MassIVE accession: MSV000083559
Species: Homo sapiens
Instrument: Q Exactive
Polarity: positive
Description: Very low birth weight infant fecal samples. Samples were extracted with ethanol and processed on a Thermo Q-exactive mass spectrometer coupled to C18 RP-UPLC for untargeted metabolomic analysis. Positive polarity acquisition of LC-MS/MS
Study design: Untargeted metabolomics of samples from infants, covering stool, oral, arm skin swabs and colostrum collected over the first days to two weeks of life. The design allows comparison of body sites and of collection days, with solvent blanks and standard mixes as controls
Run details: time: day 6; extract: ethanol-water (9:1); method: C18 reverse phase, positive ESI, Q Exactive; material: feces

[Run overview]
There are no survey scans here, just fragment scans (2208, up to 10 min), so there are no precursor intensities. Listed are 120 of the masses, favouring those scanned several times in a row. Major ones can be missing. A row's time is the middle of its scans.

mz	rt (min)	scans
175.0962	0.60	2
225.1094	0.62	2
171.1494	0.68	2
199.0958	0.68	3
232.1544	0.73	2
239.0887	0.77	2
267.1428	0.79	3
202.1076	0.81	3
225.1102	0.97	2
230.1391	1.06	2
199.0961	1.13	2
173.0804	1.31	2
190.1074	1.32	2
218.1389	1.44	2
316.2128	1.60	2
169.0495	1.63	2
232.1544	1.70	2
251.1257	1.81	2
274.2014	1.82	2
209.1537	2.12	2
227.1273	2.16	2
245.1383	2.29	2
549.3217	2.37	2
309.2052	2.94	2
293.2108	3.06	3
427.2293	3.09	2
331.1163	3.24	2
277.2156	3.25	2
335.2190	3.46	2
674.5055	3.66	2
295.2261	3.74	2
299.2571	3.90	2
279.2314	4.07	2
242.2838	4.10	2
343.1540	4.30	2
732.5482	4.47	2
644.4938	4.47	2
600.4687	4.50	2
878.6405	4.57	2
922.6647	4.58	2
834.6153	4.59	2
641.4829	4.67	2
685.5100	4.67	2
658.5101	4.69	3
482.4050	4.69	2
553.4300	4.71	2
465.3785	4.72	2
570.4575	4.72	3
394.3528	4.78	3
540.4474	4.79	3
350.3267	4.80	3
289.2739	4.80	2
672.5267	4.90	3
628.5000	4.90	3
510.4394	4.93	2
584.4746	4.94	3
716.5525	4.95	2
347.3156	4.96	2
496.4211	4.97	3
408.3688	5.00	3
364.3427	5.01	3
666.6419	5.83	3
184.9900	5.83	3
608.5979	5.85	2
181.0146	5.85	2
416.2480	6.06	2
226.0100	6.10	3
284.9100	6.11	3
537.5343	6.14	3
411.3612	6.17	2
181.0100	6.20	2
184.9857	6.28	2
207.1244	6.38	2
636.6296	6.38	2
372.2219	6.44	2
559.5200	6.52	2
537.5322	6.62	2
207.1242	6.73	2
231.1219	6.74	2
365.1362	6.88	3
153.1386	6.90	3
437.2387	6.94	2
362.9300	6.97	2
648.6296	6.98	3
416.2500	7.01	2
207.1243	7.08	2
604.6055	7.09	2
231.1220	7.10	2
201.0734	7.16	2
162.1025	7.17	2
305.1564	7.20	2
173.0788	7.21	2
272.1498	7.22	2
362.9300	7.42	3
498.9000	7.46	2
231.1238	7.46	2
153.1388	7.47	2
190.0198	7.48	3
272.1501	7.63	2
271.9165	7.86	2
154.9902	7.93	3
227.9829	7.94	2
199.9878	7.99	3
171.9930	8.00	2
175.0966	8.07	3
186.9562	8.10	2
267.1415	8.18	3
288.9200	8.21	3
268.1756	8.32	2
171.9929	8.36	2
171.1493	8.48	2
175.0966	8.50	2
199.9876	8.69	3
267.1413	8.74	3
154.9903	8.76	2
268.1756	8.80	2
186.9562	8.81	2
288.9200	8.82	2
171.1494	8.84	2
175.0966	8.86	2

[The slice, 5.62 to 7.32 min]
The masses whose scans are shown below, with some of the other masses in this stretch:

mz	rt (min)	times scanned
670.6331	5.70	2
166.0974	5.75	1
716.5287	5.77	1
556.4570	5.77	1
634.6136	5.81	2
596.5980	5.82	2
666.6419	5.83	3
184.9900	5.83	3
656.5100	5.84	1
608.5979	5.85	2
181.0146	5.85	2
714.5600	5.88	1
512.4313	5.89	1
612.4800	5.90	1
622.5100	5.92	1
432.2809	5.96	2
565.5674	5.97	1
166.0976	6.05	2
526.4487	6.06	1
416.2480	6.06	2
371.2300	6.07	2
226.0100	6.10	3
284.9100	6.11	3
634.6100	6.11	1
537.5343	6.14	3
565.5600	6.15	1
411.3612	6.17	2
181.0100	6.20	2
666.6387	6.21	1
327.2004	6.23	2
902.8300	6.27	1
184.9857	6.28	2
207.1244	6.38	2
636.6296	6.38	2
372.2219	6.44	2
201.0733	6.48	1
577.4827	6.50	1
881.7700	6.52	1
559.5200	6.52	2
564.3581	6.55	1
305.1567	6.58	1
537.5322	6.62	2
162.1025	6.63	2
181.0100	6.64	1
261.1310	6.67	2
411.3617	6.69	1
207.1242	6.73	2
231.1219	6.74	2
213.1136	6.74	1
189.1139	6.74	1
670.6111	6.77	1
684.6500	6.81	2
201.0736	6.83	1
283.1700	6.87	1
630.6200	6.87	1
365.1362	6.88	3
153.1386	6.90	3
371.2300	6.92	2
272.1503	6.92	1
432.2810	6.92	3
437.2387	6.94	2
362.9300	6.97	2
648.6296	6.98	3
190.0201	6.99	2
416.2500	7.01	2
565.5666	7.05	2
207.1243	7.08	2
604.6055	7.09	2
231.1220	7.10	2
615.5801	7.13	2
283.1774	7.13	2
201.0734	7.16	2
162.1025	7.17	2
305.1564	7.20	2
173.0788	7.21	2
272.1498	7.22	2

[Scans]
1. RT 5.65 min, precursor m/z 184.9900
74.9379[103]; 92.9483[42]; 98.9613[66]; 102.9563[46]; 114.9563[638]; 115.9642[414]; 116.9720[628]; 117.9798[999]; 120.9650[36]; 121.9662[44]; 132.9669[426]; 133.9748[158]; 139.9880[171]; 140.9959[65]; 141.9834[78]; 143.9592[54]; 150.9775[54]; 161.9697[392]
Reads as inorganic or metal-containing ion.

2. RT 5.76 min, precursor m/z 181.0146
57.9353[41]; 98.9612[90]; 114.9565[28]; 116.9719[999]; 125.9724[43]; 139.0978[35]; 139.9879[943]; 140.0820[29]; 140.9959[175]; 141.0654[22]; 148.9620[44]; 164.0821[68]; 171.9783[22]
Reads as inorganic or metal-containing ion.

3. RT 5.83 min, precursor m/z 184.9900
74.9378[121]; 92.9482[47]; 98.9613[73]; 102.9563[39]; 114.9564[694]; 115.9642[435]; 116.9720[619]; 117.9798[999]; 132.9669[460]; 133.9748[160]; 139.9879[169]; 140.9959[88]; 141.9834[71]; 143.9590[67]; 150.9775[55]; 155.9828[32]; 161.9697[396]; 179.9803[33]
Reads as inorganic or metal-containing ion.

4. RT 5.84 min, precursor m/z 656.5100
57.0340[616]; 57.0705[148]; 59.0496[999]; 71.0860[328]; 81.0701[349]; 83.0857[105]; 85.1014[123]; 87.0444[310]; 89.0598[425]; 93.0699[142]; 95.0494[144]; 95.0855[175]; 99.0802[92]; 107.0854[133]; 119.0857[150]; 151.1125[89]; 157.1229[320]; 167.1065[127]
Likely formula C37H66O8 ([M+NH4]+, ion C37H70NO8+). This scan alone may not settle the call.
Assigned peaks: 57.0340 C3H5O+; 57.0705 C4H9+; 59.0496 C3H7O+; 71.0860 C5H11+; 81.0701 C6H9+; 83.0857 C6H11+; 85.1014 C6H13+; 87.0444 C4H7O2+; 93.0699 C7H9+; 95.0494 C6H7O+; 95.0855 C7H11+; 99.0802 C6H11O+; 107.0854 C8H11+; 119.0857 C9H11+; 151.1125 C10H15O+; 157.1229 C9H17O2+; 167.1065 C10H15O2+

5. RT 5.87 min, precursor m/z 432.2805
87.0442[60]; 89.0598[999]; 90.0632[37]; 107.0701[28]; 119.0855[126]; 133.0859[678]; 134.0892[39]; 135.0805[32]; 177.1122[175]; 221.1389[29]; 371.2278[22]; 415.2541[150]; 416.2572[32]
Likely Nonaethylene glycol, OCCOCCOCCOCCOCCOCCOCCOCCOCCO (C18H38O10, [M+NH4]+). Likely class: Organooxygen compounds.
Candidates for C18H38O10 [M+NH4]+, with the chance of each: Nonaethylene glycol, OCCOCCOCCOCCOCCOCCOCCOCCOCCO (87%); not listed (13%)
Assigned peaks: 87.0442 C4H7O2+; 89.0598 C4H9O2+ (*CCOCCO); 119.0855 C9H11+; 177.1122 C8H17O4+ (*CCOCCOCCOCCO); 415.2541 C18H39O10+

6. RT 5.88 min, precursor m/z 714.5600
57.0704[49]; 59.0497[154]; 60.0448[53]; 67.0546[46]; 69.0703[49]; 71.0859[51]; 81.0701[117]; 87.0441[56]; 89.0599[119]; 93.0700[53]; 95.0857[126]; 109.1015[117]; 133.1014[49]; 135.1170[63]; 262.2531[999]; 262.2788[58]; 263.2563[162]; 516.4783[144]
Low-mass fragments fit 135.1170 C10H15+, 109.1015 C8H13+, 95.0857 C7H11+, 93.0700 C7H9+, 89.0599 C4H9O2+, 87.0441 C4H7O2+, 81.0701 C6H9+, 71.0859 C5H11+, 60.0448 C2H6NO+, 59.0497 C3H7O+. No formula scored well. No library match.

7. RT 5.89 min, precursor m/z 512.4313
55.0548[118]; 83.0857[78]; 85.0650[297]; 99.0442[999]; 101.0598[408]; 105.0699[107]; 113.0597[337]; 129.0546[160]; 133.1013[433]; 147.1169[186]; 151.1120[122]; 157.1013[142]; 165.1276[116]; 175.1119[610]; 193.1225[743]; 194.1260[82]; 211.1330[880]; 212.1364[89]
Likely formula C30H54O5 ([M+NH4]+, ion C30H58NO5+).
Assigned peaks: 55.0548 C4H7+; 83.0857 C6H11+; 85.0650 C5H9O+; 99.0442 C5H7O2+; 101.0598 C5H9O2+; 105.0699 C8H9+; 113.0597 C6H9O2+; 129.0546 C6H9O3+; 147.1169 C11H15+; 151.1120 C10H15O+; 157.1013 C12H13+; 165.1276 C11H17O+; 175.1119 C12H15O+; 193.1225 C12H17O2+; 211.1330 C12H19O3+

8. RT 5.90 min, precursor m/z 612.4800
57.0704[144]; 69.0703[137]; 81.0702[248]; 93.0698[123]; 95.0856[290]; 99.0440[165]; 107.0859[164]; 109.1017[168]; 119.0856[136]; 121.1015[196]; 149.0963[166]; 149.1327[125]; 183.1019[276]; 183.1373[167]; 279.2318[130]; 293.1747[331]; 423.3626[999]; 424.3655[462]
Likely formula C35H62O7 ([M+NH4]+, ion C35H66NO7+). This scan alone may not settle the call.
Assigned peaks: 57.0704 C4H9+; 69.0703 C5H9+; 81.0702 C6H9+; 93.0698 C7H9+; 95.0856 C7H11+; 99.0440 C5H7O2+; 107.0859 C8H11+; 109.1017 C8H13+; 119.0856 C9H11+; 121.1015 C9H13+; 149.0963 C10H13O+; 149.1327 C11H17+; 183.1019 C10H15O3+; 183.1373 C11H19O2+; 279.2318 C18H31O2+; 293.1747 C17H25O4+

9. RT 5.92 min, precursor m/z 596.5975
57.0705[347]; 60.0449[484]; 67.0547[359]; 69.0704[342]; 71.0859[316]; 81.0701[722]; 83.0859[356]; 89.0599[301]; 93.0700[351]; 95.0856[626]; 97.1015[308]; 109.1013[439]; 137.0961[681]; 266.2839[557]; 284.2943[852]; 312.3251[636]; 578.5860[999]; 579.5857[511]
Tentatively the lipid Cer 38:0;O2 (C38H77NO3, [M+H]+).
Assigned peaks: 57.0705 C4H9+; 60.0449 C2H6NO+; 67.0547 C5H7+; 69.0704 C5H9+; 71.0859 C5H11+; 81.0701 C6H9+; 83.0859 C6H11+; 93.0700 C7H9+; 95.0856 C7H11+; 97.1015 C7H13+; 109.1013 C8H13+; 137.0961 C9H13O+; 266.2839 C18H36N+; 284.2943 C18H38NO+; 312.3251 C20H42NO+; 578.5860 C38H76NO2+

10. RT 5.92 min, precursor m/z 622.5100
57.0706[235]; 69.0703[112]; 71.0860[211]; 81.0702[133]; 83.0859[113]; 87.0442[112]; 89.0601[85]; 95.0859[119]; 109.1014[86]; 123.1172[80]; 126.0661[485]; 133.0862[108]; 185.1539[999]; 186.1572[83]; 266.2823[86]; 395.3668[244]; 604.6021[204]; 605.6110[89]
Low-mass fragments fit 123.1172 C9H15+, 109.1014 C8H13+, 95.0859 C7H11+, 89.0601 C4H9O2+, 87.0442 C4H7O2+, 83.0859 C6H11+, 81.0702 C6H9+, 71.0860 C5H11+, 69.0703 C5H9+, 57.0706 C4H9+. No formula scored well. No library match.

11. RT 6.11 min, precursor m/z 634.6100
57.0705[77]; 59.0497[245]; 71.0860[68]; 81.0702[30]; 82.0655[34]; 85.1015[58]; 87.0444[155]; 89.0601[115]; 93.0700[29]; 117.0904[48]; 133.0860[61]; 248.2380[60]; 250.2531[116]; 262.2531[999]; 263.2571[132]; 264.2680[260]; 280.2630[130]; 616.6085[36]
Tentatively the lipid Cer 41:2;O2 (C41H79NO3, [M+H]+).
Assigned peaks: 57.0705 C4H9+; 59.0497 C3H7O+; 71.0860 C5H11+; 85.1015 C6H13+; 87.0444 C4H7O2+; 117.0904 C6H13O2+; 248.2380 C17H30N+; 250.2531 C17H32N+; 262.2531 C18H32N+; 264.2680 C18H34N+; 280.2630 C18H34NO+

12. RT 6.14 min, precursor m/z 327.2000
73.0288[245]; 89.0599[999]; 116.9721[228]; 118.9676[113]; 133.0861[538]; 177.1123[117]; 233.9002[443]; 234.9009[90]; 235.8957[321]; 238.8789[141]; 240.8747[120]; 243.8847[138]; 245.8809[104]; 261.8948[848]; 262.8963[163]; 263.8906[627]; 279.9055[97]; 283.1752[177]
Likely heptaethylene glycol, OCCOCCOCCOCCOCCOCCOCCO (C14H30O8, [M+H]+). Some main peaks are unassigned, so the spectrum may be mixed.

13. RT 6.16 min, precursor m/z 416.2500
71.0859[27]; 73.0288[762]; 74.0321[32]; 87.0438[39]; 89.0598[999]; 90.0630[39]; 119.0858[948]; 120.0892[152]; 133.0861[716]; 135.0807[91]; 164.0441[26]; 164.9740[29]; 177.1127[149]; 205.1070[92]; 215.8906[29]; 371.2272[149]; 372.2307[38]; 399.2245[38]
Likely formula C17H34O10 ([M+NH4]+, ion C17H38NO10+).
Candidates for C17H34O10 [M+NH4]+, with the chance of each: O=COCCOCCOCCOCCOCCOCCOCCOCCO (in silico) (22%); not listed (78%)
Assigned peaks: 73.0288 C3H5O2+; 89.0598 C4H9O2+; 119.0858 C9H11+; 135.0807 C9H11O+; 177.1127 C8H17O4+; 205.1070 C9H17O5+; 371.2272 C16H35O9+

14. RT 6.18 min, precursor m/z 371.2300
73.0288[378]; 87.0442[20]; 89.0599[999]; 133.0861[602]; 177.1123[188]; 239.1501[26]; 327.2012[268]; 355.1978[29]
Tentatively Octaethylene glycol, OCCOCCOCCOCCOCCOCCOCCOCCO (C16H34O9, [M+H]+).
Candidates for C16H34O9 [M+H]+, with the chance of each: Octaethylene glycol, OCCOCCOCCOCCOCCOCCOCCOCCO (66%); not listed (34%)
Assigned peaks: 73.0288 C3H5O2+; 89.0599 C4H9O2+; 177.1123 C8H17O4+; 327.2012 C14H31O8+

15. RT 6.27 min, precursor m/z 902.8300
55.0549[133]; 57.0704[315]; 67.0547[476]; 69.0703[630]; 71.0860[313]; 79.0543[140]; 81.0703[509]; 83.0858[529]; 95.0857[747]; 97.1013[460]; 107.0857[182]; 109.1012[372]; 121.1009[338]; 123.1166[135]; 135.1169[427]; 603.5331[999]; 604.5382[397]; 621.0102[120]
Low-mass fragments fit 135.1169 C10H15+, 123.1166 C9H15+, 121.1009 C9H13+, 109.1012 C8H13+, 107.0857 C8H11+, 97.1013 C7H13+, 95.0857 C7H11+, 83.0858 C6H11+, 81.0703 C6H9+, 79.0543 C6H7+, 71.0860 C5H11+, 69.0703 C5H9+, 67.0547 C5H7+, 57.0704 C4H9+, 55.0549 C4H7+. No formula scored well. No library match.

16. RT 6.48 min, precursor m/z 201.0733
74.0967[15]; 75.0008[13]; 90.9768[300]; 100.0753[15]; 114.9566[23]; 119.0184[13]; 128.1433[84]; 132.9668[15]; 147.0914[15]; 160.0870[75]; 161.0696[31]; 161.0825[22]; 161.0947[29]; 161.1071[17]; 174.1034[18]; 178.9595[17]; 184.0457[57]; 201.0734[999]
No formula scored well. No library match.

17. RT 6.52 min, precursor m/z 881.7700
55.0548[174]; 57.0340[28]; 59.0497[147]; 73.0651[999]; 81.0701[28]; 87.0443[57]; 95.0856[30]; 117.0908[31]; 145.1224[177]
Low-mass fragments fit 87.0443 C4H7O2+, 59.0497 C3H7O+, 55.0548 C4H7+. No formula scored well. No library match.

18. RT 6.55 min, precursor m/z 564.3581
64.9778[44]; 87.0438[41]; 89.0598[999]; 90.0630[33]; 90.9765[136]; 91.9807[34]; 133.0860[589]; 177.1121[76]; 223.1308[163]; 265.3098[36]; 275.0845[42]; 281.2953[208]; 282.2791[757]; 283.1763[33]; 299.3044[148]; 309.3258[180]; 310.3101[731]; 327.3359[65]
Ion formula probably C24H54NO13+. Likely class: Organooxygen compounds.
Assigned peaks: 87.0438 C4H7O2+; 89.0598 C4H9O2+; 177.1121 C8H17O4+; 282.2791 C18H36NO+; 310.3101 C20H40NO+

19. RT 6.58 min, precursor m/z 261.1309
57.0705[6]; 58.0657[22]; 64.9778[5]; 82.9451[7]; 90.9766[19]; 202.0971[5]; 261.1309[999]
Composition C10H22NaO6+; not identified further. Another ion of the same compound would help confirm this.

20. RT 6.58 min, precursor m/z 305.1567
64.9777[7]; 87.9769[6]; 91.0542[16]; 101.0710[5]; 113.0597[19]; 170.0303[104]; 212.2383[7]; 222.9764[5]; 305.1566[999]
Composition C12H26NaO7+; not identified further. Another ion of the same compound would help confirm this.

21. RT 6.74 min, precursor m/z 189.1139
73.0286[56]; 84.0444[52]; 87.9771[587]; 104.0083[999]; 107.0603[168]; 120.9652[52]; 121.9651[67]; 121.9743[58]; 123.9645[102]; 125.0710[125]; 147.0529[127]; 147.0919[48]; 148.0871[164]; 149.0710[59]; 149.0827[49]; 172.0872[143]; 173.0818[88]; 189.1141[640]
Ion formula probably C10H13N4+. Some main peaks are unassigned, so the spectrum may be mixed.

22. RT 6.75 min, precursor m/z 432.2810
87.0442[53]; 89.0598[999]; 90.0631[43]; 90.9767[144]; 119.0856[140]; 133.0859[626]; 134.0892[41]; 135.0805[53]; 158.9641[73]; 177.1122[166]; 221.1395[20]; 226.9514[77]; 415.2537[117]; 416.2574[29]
Likely Nonaethylene glycol, OCCOCCOCCOCCOCCOCCOCCOCCOCCO (C18H38O10, [M+NH4]+). Likely class: Organooxygen compounds.
Candidates for C18H38O10 [M+NH4]+, with the chance of each: Nonaethylene glycol, OCCOCCOCCOCCOCCOCCOCCOCCOCCO (86%); not listed (14%)
Assigned peaks: 87.0442 C4H7O2+; 89.0598 C4H9O2+ (*CCOCCO); 119.0856 C9H11+; 135.0805 C9H11O+; 177.1122 C8H17O4+ (*CCOCCOCCOCCO); 415.2537 C18H39O10+

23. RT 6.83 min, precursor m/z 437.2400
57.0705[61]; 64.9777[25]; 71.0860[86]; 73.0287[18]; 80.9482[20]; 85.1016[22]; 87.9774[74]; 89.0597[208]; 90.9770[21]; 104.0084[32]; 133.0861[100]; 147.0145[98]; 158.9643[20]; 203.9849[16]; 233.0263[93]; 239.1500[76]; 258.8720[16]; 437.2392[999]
Low-mass fragments fit 89.0597 C4H9O2+, 85.1016 C6H13+, 73.0287 C3H5O2+, 71.0860 C5H11+, 57.0705 C4H9+. Often a marker: 89.0597 (polyethylene glycol unit); isomers are possible. No formula scored well. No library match.

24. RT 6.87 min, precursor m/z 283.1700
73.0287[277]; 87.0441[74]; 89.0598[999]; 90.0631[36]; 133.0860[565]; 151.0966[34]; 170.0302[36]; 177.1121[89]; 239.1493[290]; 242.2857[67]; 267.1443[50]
Low-mass fragments fit 89.0598 C4H9O2+, 87.0441 C4H7O2+, 73.0287 C3H5O2+. Often a marker: 89.0598 (polyethylene glycol unit); isomers are possible. No formula scored well. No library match.

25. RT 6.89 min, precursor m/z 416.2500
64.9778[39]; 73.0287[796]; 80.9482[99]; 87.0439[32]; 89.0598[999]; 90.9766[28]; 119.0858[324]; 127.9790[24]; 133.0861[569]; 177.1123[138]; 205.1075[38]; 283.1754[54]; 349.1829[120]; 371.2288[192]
Likely formula C17H34O10 ([M+NH4]+, ion C17H38NO10+). Likely class: Carboxylic acids and derivatives.
Candidates for C17H34O10 [M+NH4]+, with the chance of each: O=COCCOCCOCCOCCOCCOCCOCCOCCO (in silico) (21%); not listed (79%)
Assigned peaks: 73.0287 C3H5O2+; 89.0598 C4H9O2+; 119.0858 C9H11+; 177.1123 C8H17O4+; 283.1754 C12H27O7+; 371.2288 C16H35O9+

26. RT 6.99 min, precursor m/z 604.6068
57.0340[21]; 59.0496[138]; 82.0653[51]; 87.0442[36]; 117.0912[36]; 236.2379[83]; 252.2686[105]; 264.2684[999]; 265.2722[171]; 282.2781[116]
Probably Cer 40:1;O2, C40H79NO3, as [M+H-H2O]+.
Assigned peaks: 59.0496 C3H7O+; 82.0653 C5H8N+; 236.2379 C16H30N+; 252.2686 C17H34N+; 264.2684 C18H34N+; 282.2781 C18H36NO+

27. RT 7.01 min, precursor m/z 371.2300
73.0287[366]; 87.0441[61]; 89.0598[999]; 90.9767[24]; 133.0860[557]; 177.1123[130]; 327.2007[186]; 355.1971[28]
Tentatively Octaethylene glycol, OCCOCCOCCOCCOCCOCCOCCOCCO (C16H34O9, [M+H]+).
Candidates for C16H34O9 [M+H]+, with the chance of each: Octaethylene glycol, OCCOCCOCCOCCOCCOCCOCCOCCO (66%); not listed (34%)
Assigned peaks: 73.0287 C3H5O2+; 87.0441 C4H7O2+; 89.0598 C4H9O2+; 177.1123 C8H17O4+; 327.2007 C14H31O8+

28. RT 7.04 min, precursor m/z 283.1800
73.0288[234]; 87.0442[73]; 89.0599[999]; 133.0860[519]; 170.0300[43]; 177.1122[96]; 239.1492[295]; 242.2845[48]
Low-mass fragments fit 89.0599 C4H9O2+, 73.0288 C3H5O2+. Often a marker: 89.0599 (polyethylene glycol unit); isomers are possible. Candidate ion formulas, none certain: C10H27N4O3S+, score 0.18. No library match.

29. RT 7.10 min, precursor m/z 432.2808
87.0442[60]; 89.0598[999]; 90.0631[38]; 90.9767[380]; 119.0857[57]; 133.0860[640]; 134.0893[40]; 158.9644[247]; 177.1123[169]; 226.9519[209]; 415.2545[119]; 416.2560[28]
Likely Nonaethylene glycol, OCCOCCOCCOCCOCCOCCOCCOCCOCCO (C18H38O10, [M+NH4]+).
Candidates for C18H38O10 [M+NH4]+, with the chance of each: Nonaethylene glycol, OCCOCCOCCOCCOCCOCCOCCOCCOCCO (89%); not listed (11%)
Assigned peaks: 87.0442 C4H7O2+; 89.0598 C4H9O2+ (*CCOCCO); 119.0857 C9H11+; 177.1123 C8H17O4+ (*CCOCCOCCOCCO); 415.2545 C18H39O10+

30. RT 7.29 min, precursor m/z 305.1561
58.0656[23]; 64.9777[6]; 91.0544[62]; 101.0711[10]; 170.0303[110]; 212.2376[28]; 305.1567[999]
Composition C12H26NaO7+; not identified further. Another ion of the same compound would help confirm this.

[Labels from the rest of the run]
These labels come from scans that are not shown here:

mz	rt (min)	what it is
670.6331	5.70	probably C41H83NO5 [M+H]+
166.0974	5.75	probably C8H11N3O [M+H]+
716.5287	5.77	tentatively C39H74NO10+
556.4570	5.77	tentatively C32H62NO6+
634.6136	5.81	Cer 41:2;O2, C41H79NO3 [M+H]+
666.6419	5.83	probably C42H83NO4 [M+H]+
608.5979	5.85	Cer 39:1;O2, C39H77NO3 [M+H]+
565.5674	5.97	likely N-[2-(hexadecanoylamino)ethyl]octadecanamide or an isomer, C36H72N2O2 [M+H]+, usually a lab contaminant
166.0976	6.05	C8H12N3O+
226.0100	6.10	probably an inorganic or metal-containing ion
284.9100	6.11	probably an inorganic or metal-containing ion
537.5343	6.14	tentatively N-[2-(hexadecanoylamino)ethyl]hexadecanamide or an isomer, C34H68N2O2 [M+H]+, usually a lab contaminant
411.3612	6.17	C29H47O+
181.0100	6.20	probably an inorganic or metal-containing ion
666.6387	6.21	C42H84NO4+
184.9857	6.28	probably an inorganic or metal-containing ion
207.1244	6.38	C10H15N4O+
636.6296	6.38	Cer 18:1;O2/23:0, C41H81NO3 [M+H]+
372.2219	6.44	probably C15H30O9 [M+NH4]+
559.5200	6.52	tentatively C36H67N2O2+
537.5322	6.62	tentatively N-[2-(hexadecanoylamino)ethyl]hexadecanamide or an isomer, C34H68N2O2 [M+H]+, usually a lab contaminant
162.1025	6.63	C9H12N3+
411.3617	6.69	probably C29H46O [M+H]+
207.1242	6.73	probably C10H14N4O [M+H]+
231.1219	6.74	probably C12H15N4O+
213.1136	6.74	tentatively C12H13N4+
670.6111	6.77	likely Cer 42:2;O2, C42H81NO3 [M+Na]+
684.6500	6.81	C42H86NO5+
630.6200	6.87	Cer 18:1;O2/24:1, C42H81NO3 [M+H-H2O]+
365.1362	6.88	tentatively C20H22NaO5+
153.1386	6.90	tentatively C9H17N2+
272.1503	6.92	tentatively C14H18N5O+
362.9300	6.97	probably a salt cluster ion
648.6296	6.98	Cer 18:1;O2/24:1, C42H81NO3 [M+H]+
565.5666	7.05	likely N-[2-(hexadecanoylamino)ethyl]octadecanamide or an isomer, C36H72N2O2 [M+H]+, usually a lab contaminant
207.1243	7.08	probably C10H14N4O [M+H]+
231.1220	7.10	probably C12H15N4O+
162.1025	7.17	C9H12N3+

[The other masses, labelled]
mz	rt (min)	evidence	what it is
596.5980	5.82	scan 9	tentatively Cer 38:0;O2, C38H77NO3 [M+H]+
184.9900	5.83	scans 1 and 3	probably an inorganic or metal-containing ion
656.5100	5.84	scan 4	probably C37H66O8 [M+NH4]+
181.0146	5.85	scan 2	probably an inorganic or metal-containing ion
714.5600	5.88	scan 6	unknown
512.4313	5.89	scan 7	probably C30H54O5 [M+NH4]+
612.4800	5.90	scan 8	probably C35H62O7 [M+NH4]+
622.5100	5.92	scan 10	unknown
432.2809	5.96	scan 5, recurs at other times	likely Nonaethylene glycol, C18H38O10 [M+NH4]+, usually a lab contaminant (perhaps background, or a peak's tail)
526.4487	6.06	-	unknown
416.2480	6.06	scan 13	probably C17H34O10 [M+NH4]+
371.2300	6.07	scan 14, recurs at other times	tentatively Octaethylene glycol, C16H34O9 [M+H]+, usually a lab contaminant (perhaps background, or a peak's tail)
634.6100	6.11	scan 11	tentatively Cer 41:2;O2, C41H79NO3 [M+H]+
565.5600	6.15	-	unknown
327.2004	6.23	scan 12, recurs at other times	likely heptaethylene glycol, C14H30O8 [M+H]+ (the spectrum may be mixed), usually a lab contaminant (perhaps background, or a peak's tail)
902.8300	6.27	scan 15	unknown
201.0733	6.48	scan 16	unknown
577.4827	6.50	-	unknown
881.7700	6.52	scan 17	unknown
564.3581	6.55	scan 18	tentatively C24H54NO13+
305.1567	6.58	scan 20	probably C12H26NaO7+
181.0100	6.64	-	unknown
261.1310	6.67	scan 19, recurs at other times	probably C10H22NaO6+ (perhaps background, or a peak's tail)
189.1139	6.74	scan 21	tentatively C10H13N4+ (the spectrum may be mixed)
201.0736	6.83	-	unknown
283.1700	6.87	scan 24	unknown
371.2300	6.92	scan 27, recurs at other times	tentatively Octaethylene glycol, C16H34O9 [M+H]+, usually a lab contaminant (perhaps background, or a peak's tail)
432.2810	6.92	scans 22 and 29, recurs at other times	likely Nonaethylene glycol, C18H38O10 [M+NH4]+, usually a lab contaminant (perhaps background, or a peak's tail)
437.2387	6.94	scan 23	unknown
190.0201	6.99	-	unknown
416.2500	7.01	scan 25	probably C17H34O10 [M+NH4]+
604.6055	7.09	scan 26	likely Cer 40:1;O2, C40H79NO3 [M+H-H2O]+
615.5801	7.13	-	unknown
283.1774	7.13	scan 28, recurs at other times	unknown (perhaps background, or a peak's tail)
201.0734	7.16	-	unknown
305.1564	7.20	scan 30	probably C12H26NaO7+
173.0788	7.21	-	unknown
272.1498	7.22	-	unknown